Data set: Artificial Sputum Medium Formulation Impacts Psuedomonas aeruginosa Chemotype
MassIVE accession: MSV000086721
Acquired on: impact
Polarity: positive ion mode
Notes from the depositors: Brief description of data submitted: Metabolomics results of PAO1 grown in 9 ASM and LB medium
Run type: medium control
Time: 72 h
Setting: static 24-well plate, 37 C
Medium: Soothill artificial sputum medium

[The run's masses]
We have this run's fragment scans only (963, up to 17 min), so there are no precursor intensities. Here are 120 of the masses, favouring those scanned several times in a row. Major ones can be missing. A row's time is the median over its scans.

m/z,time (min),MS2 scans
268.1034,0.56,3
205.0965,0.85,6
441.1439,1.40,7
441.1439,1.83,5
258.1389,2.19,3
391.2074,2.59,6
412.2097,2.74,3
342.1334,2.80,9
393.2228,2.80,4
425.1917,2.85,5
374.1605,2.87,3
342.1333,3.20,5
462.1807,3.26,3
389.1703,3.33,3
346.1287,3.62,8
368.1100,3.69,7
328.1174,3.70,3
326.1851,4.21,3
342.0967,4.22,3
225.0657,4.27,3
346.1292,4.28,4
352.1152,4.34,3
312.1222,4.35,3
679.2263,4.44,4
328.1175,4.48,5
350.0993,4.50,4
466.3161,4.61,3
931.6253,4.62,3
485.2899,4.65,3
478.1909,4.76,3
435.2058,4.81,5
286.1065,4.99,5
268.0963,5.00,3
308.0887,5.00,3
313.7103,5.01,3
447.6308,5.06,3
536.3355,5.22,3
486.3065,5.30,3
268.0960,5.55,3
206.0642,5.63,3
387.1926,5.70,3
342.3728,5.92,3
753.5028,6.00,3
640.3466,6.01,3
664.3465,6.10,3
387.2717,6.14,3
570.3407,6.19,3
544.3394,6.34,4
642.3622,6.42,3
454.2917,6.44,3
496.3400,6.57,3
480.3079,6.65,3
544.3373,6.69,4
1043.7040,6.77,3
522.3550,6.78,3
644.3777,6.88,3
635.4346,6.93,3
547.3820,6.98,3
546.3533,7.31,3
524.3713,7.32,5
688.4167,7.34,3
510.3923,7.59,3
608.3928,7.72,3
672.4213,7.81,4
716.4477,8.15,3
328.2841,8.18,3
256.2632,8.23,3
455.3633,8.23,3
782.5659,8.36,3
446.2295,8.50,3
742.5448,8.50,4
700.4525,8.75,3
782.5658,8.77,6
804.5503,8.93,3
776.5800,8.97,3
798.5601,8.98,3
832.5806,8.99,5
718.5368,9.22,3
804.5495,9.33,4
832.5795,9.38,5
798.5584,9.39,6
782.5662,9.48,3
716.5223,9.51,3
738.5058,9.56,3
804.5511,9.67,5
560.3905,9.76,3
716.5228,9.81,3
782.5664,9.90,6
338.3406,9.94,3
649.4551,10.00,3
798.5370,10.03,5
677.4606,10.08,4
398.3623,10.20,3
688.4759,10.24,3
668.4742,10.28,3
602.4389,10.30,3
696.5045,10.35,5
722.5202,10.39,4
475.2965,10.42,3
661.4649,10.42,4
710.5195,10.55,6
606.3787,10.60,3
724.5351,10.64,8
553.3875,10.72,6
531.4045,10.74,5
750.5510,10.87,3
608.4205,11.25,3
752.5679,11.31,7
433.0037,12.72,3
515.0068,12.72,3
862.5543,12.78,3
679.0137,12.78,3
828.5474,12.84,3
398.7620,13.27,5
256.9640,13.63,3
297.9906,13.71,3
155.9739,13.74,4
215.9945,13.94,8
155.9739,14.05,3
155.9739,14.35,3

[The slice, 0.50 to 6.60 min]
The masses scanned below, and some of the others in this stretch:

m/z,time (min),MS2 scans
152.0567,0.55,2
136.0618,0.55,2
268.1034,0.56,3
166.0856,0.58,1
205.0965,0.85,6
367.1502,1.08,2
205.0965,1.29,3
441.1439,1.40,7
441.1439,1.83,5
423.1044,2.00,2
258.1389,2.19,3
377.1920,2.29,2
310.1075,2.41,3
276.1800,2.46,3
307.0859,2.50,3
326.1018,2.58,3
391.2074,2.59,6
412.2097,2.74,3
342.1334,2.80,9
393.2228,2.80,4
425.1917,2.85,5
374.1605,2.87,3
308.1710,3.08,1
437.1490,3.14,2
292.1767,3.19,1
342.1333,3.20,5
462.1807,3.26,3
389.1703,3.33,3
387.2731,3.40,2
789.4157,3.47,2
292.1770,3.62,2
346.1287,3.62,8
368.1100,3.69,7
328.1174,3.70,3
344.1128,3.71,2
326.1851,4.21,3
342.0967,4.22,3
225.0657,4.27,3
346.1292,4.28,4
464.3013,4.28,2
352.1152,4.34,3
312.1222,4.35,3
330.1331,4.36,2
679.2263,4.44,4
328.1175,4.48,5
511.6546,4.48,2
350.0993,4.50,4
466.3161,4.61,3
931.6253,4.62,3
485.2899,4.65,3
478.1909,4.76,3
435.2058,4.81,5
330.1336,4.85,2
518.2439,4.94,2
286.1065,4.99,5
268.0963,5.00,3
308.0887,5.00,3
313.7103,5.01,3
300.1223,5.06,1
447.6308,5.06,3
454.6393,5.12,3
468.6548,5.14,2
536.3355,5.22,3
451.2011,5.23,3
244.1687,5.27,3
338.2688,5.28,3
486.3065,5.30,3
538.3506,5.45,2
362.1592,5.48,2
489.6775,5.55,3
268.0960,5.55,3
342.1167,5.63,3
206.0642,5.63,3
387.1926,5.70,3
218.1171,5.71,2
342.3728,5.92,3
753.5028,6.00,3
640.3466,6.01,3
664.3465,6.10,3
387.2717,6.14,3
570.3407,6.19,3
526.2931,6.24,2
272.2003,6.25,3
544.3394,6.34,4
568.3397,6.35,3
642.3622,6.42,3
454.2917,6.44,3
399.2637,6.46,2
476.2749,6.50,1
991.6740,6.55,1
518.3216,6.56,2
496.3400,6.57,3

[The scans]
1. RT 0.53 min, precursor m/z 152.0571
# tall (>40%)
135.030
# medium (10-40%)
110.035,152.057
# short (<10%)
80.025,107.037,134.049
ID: Ion formula C5H6N5O+; adduct and structure open. Class: Imidazopyrimidines.
Peaks:
  80.025 C3H2N3+
  110.035 C4H4N3O+
  135.030 C5H3N4O+
  152.057 C5H6N5O+ precursor

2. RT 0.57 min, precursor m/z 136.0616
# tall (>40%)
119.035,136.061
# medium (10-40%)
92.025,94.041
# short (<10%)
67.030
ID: [M+H]+, C5H5N5, Nc1ncnc2[nH]cnc12, Adenine [level 2] No standard was run, so an isomer is possible. Belongs to Organoheterocyclic compounds > Imidazopyrimidines.
Peaks:
  67.030 C3H3N2+
  92.025 C4H2N3+
  119.035 C5H3N4+
  136.061 C5H6N5+ precursor

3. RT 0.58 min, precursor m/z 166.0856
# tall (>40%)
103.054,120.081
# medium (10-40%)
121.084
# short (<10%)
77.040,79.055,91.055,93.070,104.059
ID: C9H11NO2, seen as [M+H]+. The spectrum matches Phenylalanine, NC(Cc1ccccc1)C(=O)O (MSI level 2). Stereochemistry is not determined. Class: Organic acids and derivatives / Carboxylic acids and derivatives.
Peaks:
  79.055 C6H7+ (*c1ccccc1)
  91.055 C7H7+ benzyl/tropylium
  93.070 C7H9+ (*Cc1ccccc1)
  103.054 C8H7+
  120.081 C8H10N+ phenylalanine immonium

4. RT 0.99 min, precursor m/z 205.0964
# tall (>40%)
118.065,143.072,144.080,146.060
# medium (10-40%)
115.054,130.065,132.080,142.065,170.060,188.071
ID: Level 2: Tryptophan | C11H12N2O2 | [M+H]+ | NC(Cc1c[nH]c2ccccc12)C(=O)O. Belongs to Organoheterocyclic compounds / Indoles and derivatives.
Peaks:
  115.054 C9H7+
  118.065 C8H8N+ (*c1c[nH]c2ccccc12)
  130.065 C9H8N+ indolylmethyl (quinolinium)
  132.080 C9H10N+ (*Cc1c[nH]c2ccccc12)
  142.065 C10H8N+
  143.072 C10H9N+•
  144.080 C10H10N+
  146.060 C9H8NO+
  170.060 C11H8NO+
  188.071 C11H10NO2+

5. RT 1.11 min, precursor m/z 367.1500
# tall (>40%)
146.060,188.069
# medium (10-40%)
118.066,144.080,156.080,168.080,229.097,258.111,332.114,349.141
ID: Level 3: C17H22N2O7 | [M+H]+ | 1-beta-D-Glucopyranosyl-L-tryptophan or isomer | NC(Cc1cn(C2OC(CO)C(O)C(O)C2O)c2ccccc12)C(=O)O. (Nucleoside and nucleotide analogues).
Peaks:
  144.080 C10H10N+
  146.060 C9H8NO+
  156.080 C11H10N+
  188.069 C11H10NO2+
  229.097 C13H13N2O2+
  258.111 C15H16NO3+
  332.114 C17H18NO6+

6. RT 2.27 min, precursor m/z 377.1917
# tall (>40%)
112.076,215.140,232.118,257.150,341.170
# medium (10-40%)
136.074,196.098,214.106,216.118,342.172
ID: Ion C16H29N2O8+, likely [M+H]+ of C16H28N2O8; structure open. Class: Carboxylic acids and derivatives.
Peaks:
  112.076 C6H10NO+
  214.106 C10H16NO4+
  215.140 C10H19N2O3+
  232.118 C10H18NO5+
  257.150 C12H21N2O4+
  341.170 C16H25N2O6+
Structure candidates for C16H28N2O8 [M+H]+, most likely first:
  0.12 CC(C)C(NC(=O)C1CCCN1CC1(O)OC(CO)C(O)C1O)C(=O)O (in silico)
  0.07 CC(C)C(NC(=O)C1CCCN1CC(=O)C(O)C(O)C(O)CO)C(=O)O (in silico)
  0.81 something else

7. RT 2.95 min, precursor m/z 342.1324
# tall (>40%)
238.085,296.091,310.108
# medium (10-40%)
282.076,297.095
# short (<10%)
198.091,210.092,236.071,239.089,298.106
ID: Ion formula C19H20NO5+; adduct and structure open.
Peaks:
  198.091 C13H12NO+
  236.071 C15H10NO2+
  238.085 C15H12NO2+
  282.076 C16H12NO4+
  296.091 C17H14NO4+
  298.106 C17H16NO4+
  310.108 C18H16NO4+

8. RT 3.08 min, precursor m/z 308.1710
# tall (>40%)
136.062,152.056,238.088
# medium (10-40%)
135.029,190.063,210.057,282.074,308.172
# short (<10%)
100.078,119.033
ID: No confident match or formula.

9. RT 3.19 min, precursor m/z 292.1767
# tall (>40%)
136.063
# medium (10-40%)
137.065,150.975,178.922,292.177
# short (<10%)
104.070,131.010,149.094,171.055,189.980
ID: Low-mass fragments fit 104.070 C4H10NO2+.

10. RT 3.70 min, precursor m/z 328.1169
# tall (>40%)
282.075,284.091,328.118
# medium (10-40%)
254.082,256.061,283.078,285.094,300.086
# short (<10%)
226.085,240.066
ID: Ion formula C18H18NO5+; adduct and structure open.
Peaks:
  226.085 C14H12NO2+
  240.066 C14H10NO3+
  256.061 C14H10NO4+
  282.075 C16H12NO4+
  284.091 C16H14NO4+
  300.086 C16H14NO5+
  328.118 C18H18NO5+ precursor

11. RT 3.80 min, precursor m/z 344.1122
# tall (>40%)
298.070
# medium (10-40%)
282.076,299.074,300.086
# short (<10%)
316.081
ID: Ion formula C18H18NO6+; adduct and structure open.
Peaks:
  282.076 C16H12NO4+
  298.070 C16H12NO5+
  300.086 C16H14NO5+
  316.081 C16H14NO6+

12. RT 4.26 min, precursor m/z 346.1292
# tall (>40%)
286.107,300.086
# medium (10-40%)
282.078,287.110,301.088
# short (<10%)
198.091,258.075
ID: Ion C18H20NO6+, likely [M+H]+ of C18H19NO6; structure open.
Peaks:
  198.091 C13H12NO+
  258.075 C14H12NO4+
  286.107 C16H16NO4+
  300.086 C16H14NO5+

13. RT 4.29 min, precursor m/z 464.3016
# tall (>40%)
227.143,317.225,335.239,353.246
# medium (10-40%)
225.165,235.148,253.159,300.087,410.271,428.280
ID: Ion formula probably C26H42NO6+.

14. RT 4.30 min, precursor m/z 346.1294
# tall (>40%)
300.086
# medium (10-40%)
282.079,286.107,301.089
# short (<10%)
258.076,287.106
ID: Ion C18H20NO6+, likely [M+H]+ of C18H19NO6; structure open.
Peaks:
  258.076 C14H12NO4+
  286.107 C16H16NO4+
  300.086 C16H14NO5+

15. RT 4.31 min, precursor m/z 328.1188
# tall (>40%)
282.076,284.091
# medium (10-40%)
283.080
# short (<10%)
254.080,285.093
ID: Ion C18H18NO5+, likely [M+H]+ of C18H17NO5; structure open.
Peaks:
  254.080 C15H12NO3+
  282.076 C16H12NO4+
  284.091 C16H14NO4+

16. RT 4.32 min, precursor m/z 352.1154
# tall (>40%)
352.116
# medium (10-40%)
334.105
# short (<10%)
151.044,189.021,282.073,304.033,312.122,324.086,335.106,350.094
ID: Ion formula C18H19NNaO5+; adduct and structure open. This scan alone may not settle the call.
Peaks:
  282.073 C14H13NNaO4+
  334.105 C18H17NNaO4+
  352.116 C18H19NNaO5+ precursor

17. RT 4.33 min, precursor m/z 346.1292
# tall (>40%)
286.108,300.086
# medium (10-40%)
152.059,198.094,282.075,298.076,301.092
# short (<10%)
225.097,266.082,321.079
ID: Ion C18H20NO6+, likely [M+H]+ of C18H19NO6; structure open. This scan alone may not settle the call.
Peaks:
  266.082 C16H12NO3+
  282.075 C16H12NO4+
  286.108 C16H16NO4+
  300.086 C16H14NO5+

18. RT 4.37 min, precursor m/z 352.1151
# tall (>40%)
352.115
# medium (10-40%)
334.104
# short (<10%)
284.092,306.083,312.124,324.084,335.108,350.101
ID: Ion C18H19NNaO5+, likely [M+Na]+ of C18H19NO5; structure open.
Peaks:
  284.092 C16H14NO4+
  312.124 C18H18NO4+
  324.084 C16H15NNaO5+
  334.104 C18H17NNaO4+
  352.115 C18H19NNaO5+ precursor

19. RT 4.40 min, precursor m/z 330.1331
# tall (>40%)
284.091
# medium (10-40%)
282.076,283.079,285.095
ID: Comes out with scan 18, and the two masses fit one molecule, C18H19NO5, as [M+Na]+ there and [M+H]+ here. So this ion is probably C18H20NO5+.
Peaks:
  282.076 C16H12NO4+
  284.091 C16H14NO4+

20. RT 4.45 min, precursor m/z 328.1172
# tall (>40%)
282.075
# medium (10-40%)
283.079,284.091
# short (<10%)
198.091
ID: Ion C18H18NO5+, likely [M+H]+ of C18H17NO5; structure open.
Peaks:
  198.091 C13H12NO+
  282.075 C16H12NO4+
  284.091 C16H14NO4+

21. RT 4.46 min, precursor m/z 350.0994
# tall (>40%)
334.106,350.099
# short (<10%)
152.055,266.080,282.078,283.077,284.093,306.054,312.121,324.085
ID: Elutes with scan 15, and together they fit one molecule, C18H17NO5, as [M+H]+ there and [M+Na]+ here. So this ion is probably C18H17NNaO5+.

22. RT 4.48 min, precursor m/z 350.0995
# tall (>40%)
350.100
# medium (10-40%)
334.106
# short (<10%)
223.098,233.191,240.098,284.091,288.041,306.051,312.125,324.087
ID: Elutes with scan 15, and together they fit one molecule, C18H17NO5, as [M+H]+ there and [M+Na]+ here. So this ion is probably C18H17NNaO5+.

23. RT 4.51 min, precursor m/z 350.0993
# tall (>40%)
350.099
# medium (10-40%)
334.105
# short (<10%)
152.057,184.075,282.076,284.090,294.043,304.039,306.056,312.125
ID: This mass peaks at the same time as that of scan 15, and together they fit one molecule, C18H17NO5, as [M+H]+ there and [M+Na]+ here. The ion is then C18H17NNaO5+.

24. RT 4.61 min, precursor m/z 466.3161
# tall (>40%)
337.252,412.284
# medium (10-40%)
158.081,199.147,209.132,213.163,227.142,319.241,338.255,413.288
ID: C26H43NO6, seen as [M+H]+. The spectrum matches glycocholic acid, CC(CCC(=O)NCC(=O)O)C1CCC2C3C(O)CC4CC(O)CCC4(C)C3CC(O)C12C (MSI level 2). Class: Lipids and lipid-like molecules > Steroids and steroid derivatives.
Peaks:
  158.081 C7H12NO3+ (*C(C)CCC(=O)NCC(=O)O)
  199.147 C15H19+
  209.132 C16H17+
  213.163 C16H21+
  227.142 C16H19O+
  319.241 C24H31+
  337.252 C24H33O+
  412.284 C26H38NO3+

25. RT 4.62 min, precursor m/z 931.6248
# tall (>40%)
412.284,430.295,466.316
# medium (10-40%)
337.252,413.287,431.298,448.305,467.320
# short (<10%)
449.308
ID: Comes out with scan 24, and the two masses fit one molecule, C26H43NO6, as [M+H]+ there and [2M+H]+ here. So this ion is probably C52H87N2O12+.
Peaks:
  337.252 C24H33O+
  412.284 C26H38NO3+
  430.295 C26H40NO4+
  448.305 C26H42NO5+
  466.316 C26H44NO6+

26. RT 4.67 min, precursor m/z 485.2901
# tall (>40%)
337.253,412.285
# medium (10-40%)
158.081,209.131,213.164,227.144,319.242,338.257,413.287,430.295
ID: Low-mass fragments fit 158.081 C7H12NO3+.

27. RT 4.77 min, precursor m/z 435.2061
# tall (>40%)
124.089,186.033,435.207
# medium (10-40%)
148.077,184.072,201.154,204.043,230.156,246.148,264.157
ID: Candidate ion formulas, none certain: C21H31N4O4S+ 0.21.

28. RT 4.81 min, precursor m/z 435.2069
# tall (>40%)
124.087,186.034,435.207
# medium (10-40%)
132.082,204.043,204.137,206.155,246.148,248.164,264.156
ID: Ion formula probably C21H31N4O4S+.
Peaks:
  124.087 C6H10N3+
  204.137 C13H18NO+
  206.155 C13H20NO+
  246.148 C15H20NO2+
  248.164 C15H22NO2+
  264.156 C13H20N4O2+•
  435.207 C21H31N4O4S+ precursor

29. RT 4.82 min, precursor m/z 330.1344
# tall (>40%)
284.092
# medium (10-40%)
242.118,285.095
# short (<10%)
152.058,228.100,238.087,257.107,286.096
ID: Ion C18H20NO5+, likely [M+H]+ of C18H19NO5; structure open. This scan alone may not settle the call.
Peaks:
  238.087 C15H12NO2+
  242.118 C15H16NO2+
  284.092 C16H14NO4+
Structure candidates for C18H19NO5 [M+H]+, most likely first:
  0.04 CCOC(=O)c1cn2c(cc1=O)-c1cc(OC)c(O)cc1CC2C
  0.04 CCOC(=O)c1cn2c(cc1=O)-c1cc(C)c(O)cc1OCC2C
  0.03 CCOC(=O)c1cn2c(cc1=O)-c1cc(O)c(OC)cc1CC2C
  0.89 something else

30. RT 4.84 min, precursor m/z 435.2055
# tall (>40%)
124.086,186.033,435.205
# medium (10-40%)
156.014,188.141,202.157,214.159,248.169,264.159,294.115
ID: Candidate ion formulas, none certain: C21H31N4O4S+ 0.11. Low-mass fragments fit 124.086 C6H10N3+.

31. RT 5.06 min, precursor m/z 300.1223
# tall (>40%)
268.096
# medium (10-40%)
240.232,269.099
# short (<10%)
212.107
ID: Ion C17H18NO4+, likely [M+H]+ of C17H17NO4; structure open.
Peaks:
  212.107 C14H14NO+
  268.096 C16H14NO3+
Structure candidates for C17H17NO4 [M+H]+, most likely first:
  0.21 COC(=O)c1cc2cc3c4c(c2oc1=O)CCCN4CCC3 (in silico)
  0.79 something else

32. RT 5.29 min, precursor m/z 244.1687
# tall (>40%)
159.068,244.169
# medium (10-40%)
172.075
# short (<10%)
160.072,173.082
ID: C16H21NO, seen as [M+H]+; assigned to HHQ, CCCCCCCc1cc(=O)c2ccccc2[nH]1. Class: Quinolines and derivatives.
Peaks:
  159.068 C10H9NO+•
  172.075 C11H10NO+ (*CCc1cc(=O)c2ccccc2[nH]1)
  244.169 C16H22NO+ precursor
Structure candidates for C16H21NO [M+H]+, most likely first:
  1.00 HHQ, CCCCCCCc1cc(=O)c2ccccc2[nH]1
  0.00 something else

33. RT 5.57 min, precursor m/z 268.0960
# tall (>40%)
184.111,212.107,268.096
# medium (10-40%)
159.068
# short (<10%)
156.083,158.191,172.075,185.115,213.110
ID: Ion formula C16H14NO3+; adduct and structure open. Class: Coumarins and derivatives.
Peaks:
  159.068 C10H9NO+•
  184.111 C13H14N+
  212.107 C14H14NO+
  268.096 C16H14NO3+ precursor

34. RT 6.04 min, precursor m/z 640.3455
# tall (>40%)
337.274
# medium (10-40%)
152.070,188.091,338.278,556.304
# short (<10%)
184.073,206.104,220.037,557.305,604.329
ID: Ion C29H55NO12P+, likely [M+H]+ of C29H54NO12P; structure open. Class: Glycerophospholipids.
Peaks:
  152.070 C8H10NO2+
  188.091 C8H14NO4+
  220.037 C7H11NO5P+
  337.274 C21H37O3+
  556.304 C28H47NO8P+
Structure candidates for C29H54NO12P [M+H]+, most likely first:
  0.44 CCCCCC=CCC=CCCCCCCCC(=O)OCC(O)COP(=O)(O)OCCNCC1(O)OCC(O)C(O)C1O
  0.27 CCCCCC=CCC=CCCCCCCCC(=O)OC(CO)COP(=O)(O)OCCNCC1(O)OCC(O)C(O)C1O
  0.06 Hexosyl LPE 18:2, CCCCCC=CCC=CCCCCCCCC(=O)OC(CO)COP(=O)(O)OCCNC1OC(CO)C(O)C(O)C1O
  0.23 something else

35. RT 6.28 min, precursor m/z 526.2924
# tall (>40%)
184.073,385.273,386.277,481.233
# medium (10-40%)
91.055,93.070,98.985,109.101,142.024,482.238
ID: Ion formula C27H45NO7P+; adduct and structure open. Class: Glycerophospholipids.
Peaks:
  93.070 C7H9+
  98.985 H4O4P+
  109.101 C8H13+
  385.273 C25H37O3+
  481.233 C25H38O7P+

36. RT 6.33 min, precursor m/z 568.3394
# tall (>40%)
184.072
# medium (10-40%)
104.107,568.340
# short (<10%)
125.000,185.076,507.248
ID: lysophosphatidylcholine; LPC 22:6; C30H50NO7P; [M+H]+. The chain is known only by its carbons and double bonds.
Peaks:
  104.107 C5H14NO+
  125.000 C2H6O4P+
  568.340 C30H51NO7P+ precursor

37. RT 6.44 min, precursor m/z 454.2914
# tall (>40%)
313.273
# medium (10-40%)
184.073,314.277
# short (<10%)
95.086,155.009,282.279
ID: Ion formula C21H45NO7P+; adduct and structure open. Class: Glycerophospholipids.
Peaks:
  95.086 C7H11+
  282.279 C18H36NO+
  313.273 C19H37O3+

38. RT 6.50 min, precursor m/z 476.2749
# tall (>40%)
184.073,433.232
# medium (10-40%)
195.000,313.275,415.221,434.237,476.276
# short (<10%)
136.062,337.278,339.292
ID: Probably LPE 16:0, C21H44NO7P, as [M+Na]+.
Peaks:
  313.275 C19H37O3+
  415.221 C19H37NaO6P+
  433.232 C19H39NaO7P+
  476.276 C21H44NNaO7P+ precursor

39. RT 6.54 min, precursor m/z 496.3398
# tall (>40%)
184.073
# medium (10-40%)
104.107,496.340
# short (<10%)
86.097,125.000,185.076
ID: Fragments are those of a lysophosphatidylcholine. Mass fits LPC 16:0, C24H50NO7P, as [M+H]+. Branching and the place of the chain on the backbone are not determined.
Peaks:
  86.097 C5H12N+
  104.107 C5H14NO+
  125.000 C2H6O4P+
  496.340 C24H51NO7P+ precursor

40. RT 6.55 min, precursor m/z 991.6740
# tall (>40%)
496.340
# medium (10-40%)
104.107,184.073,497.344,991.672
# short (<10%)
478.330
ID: Elutes with scan 39, and together they fit one molecule, C24H50NO7P, as [M+H]+ there and [2M+H]+ here. The ion is then C48H101N2O14P2+.
Peaks:
  104.107 C5H14NO+
  991.672 C48H101N2O14P2+ precursor

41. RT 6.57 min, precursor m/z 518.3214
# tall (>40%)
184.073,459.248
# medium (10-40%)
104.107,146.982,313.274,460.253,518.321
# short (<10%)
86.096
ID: Comes out with scan 39, and together they fit one molecule, C24H50NO7P, as [M+H]+ there and [M+Na]+ here. Tentative: LPC 16:0 (C24H50NO7P, [M+Na]+). (lysophosphatidylcholine).
Peaks:
  86.096 C5H12N+
  104.107 C5H14NO+
  146.982 C2H5NaO4P+
  313.274 C19H37O3+
  459.248 C21H41NaO7P+
  518.321 C24H50NNaO7P+ precursor

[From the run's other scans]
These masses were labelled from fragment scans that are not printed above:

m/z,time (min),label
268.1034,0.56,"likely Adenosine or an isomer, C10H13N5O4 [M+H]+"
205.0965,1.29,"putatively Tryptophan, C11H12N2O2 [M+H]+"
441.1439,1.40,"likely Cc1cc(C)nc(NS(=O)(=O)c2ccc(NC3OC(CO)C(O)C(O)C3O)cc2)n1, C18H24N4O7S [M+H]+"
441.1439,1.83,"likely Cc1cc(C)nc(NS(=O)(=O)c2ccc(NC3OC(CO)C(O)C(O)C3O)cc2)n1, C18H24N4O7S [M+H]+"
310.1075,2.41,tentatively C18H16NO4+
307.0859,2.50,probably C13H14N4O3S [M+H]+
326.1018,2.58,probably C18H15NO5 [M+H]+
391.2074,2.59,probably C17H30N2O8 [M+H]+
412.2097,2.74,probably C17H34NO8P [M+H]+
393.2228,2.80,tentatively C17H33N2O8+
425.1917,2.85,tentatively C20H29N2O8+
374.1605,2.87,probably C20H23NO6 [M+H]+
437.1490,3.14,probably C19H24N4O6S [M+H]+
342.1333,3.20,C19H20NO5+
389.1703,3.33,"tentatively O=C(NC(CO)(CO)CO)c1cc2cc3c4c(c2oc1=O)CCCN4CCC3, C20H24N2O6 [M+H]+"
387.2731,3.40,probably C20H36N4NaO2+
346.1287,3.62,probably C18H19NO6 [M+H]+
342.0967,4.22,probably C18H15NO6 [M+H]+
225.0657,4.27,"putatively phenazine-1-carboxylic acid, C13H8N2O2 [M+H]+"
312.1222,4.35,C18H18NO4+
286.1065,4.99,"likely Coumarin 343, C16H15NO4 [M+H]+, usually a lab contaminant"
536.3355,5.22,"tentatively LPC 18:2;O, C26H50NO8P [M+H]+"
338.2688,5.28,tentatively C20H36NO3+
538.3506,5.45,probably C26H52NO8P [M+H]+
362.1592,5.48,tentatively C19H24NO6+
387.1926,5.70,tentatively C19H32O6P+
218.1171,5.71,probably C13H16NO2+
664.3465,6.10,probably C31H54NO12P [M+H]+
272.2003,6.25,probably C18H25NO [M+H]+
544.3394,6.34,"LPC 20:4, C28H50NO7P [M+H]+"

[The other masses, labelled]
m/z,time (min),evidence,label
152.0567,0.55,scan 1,C5H6N5O+
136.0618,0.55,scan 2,"putatively Adenine, C5H5N5 [M+H]+"
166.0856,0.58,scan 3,"putatively Phenylalanine, C9H11NO2 [M+H]+"
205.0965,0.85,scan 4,"putatively Tryptophan, C11H12N2O2 [M+H]+"
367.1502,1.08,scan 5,"tentatively 1-beta-D-Glucopyranosyl-L-tryptophan or an isomer, C17H22N2O7 [M+H]+"
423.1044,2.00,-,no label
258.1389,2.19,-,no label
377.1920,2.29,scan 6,probably C16H28N2O8 [M+H]+
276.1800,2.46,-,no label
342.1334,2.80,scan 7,C19H20NO5+
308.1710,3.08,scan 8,no label
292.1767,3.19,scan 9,no label
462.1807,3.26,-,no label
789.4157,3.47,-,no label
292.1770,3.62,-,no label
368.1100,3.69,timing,probably [M+Na]+ of the molecule that gives 346.1287 (C18H19NO6)
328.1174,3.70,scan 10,C18H18NO5+
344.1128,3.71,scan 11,C18H18NO6+
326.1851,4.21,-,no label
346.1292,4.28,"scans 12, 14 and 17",probably C18H19NO6 [M+H]+
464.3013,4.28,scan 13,tentatively C26H42NO6+
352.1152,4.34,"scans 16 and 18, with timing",probably [M+Na]+ of the molecule that gives 330.1331 (C18H19NO5)
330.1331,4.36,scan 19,probably C18H19NO5 [M+H]+
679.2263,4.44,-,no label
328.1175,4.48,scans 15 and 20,probably C18H17NO5 [M+H]+
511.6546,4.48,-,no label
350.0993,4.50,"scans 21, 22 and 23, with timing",probably [M+Na]+ of the molecule that gives 328.1175 (C18H17NO5)
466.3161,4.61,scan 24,"putatively glycocholic acid, C26H43NO6 [M+H]+"
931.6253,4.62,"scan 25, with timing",probably [2M+H]+ of the molecule that gives 466.3161 (putatively glycocholic acid)
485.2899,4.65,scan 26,no label
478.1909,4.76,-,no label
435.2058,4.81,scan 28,tentatively C21H31N4O4S+
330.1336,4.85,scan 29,probably C18H19NO5 [M+H]+
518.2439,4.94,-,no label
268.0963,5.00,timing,"probably [M+H-H2O]+ of the molecule that gives 286.1065 (likely Coumarin 343), usually a lab contaminant"
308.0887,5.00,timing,"probably [M+Na]+ of the molecule that gives 286.1065 (likely Coumarin 343), usually a lab contaminant"
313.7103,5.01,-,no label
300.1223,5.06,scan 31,probably C17H17NO4 [M+H]+
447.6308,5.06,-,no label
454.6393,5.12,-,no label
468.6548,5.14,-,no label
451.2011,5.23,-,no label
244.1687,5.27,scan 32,"HHQ, C16H21NO [M+H]+"
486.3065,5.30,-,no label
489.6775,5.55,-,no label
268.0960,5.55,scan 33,C16H14NO3+
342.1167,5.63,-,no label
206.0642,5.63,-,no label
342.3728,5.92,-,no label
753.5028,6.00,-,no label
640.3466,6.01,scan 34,probably C29H54NO12P [M+H]+
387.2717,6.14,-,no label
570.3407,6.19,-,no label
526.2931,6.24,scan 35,C27H45NO7P+
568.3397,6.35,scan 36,"LPC 22:6, C30H50NO7P [M+H]+"
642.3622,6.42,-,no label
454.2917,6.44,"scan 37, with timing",probably [M+H]+ of the molecule that gives 476.2749 (likely LPE 16:0)
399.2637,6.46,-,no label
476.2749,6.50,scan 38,"likely LPE 16:0, C21H44NO7P [M+Na]+"
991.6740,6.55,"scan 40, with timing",probably [2M+H]+ of the molecule that gives 496.3400 (LPC 16:0)
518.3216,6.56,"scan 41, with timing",probably [M+Na]+ of the molecule that gives 496.3400 (LPC 16:0)
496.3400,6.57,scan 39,"LPC 16:0, C24H50NO7P [M+H]+"

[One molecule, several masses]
- At 3.62 min, 2 masses probably come from one molecule, C18H19NO6: 346.1287 [M+H]+ and 368.1100 [M+Na]+.
- At 4.36 min, 2 masses probably come from one molecule, C18H19NO5: 330.1331 [M+H]+ and 352.1152 [M+Na]+.
- At 4.48 min, 2 masses probably come from one molecule, C18H17NO5: 328.1175 [M+H]+ and 350.0993 [M+Na]+.
- At 4.61 min, 2 masses probably come from one molecule, putatively glycocholic acid (C26H43NO6): 466.3161 [M+H]+ and 931.6253 [2M+H]+.
- At 4.99 min, 3 masses probably come from one molecule, likely Coumarin 343 (C16H15NO4), usually a lab contaminant: 286.1065 [M+H]+, 308.0887 [M+Na]+ and 268.0963 [M+H-H2O]+.
- At 6.50 min, 2 masses probably come from one molecule, likely LPE 16:0 (C21H44NO7P): 476.2749 [M+Na]+ and 454.2917 [M+H]+.
- At 6.57 min, 3 masses probably come from one molecule, LPC 16:0 (C24H50NO7P): 496.3400 [M+H]+, 518.3216 [M+Na]+ and 991.6740 [2M+H]+.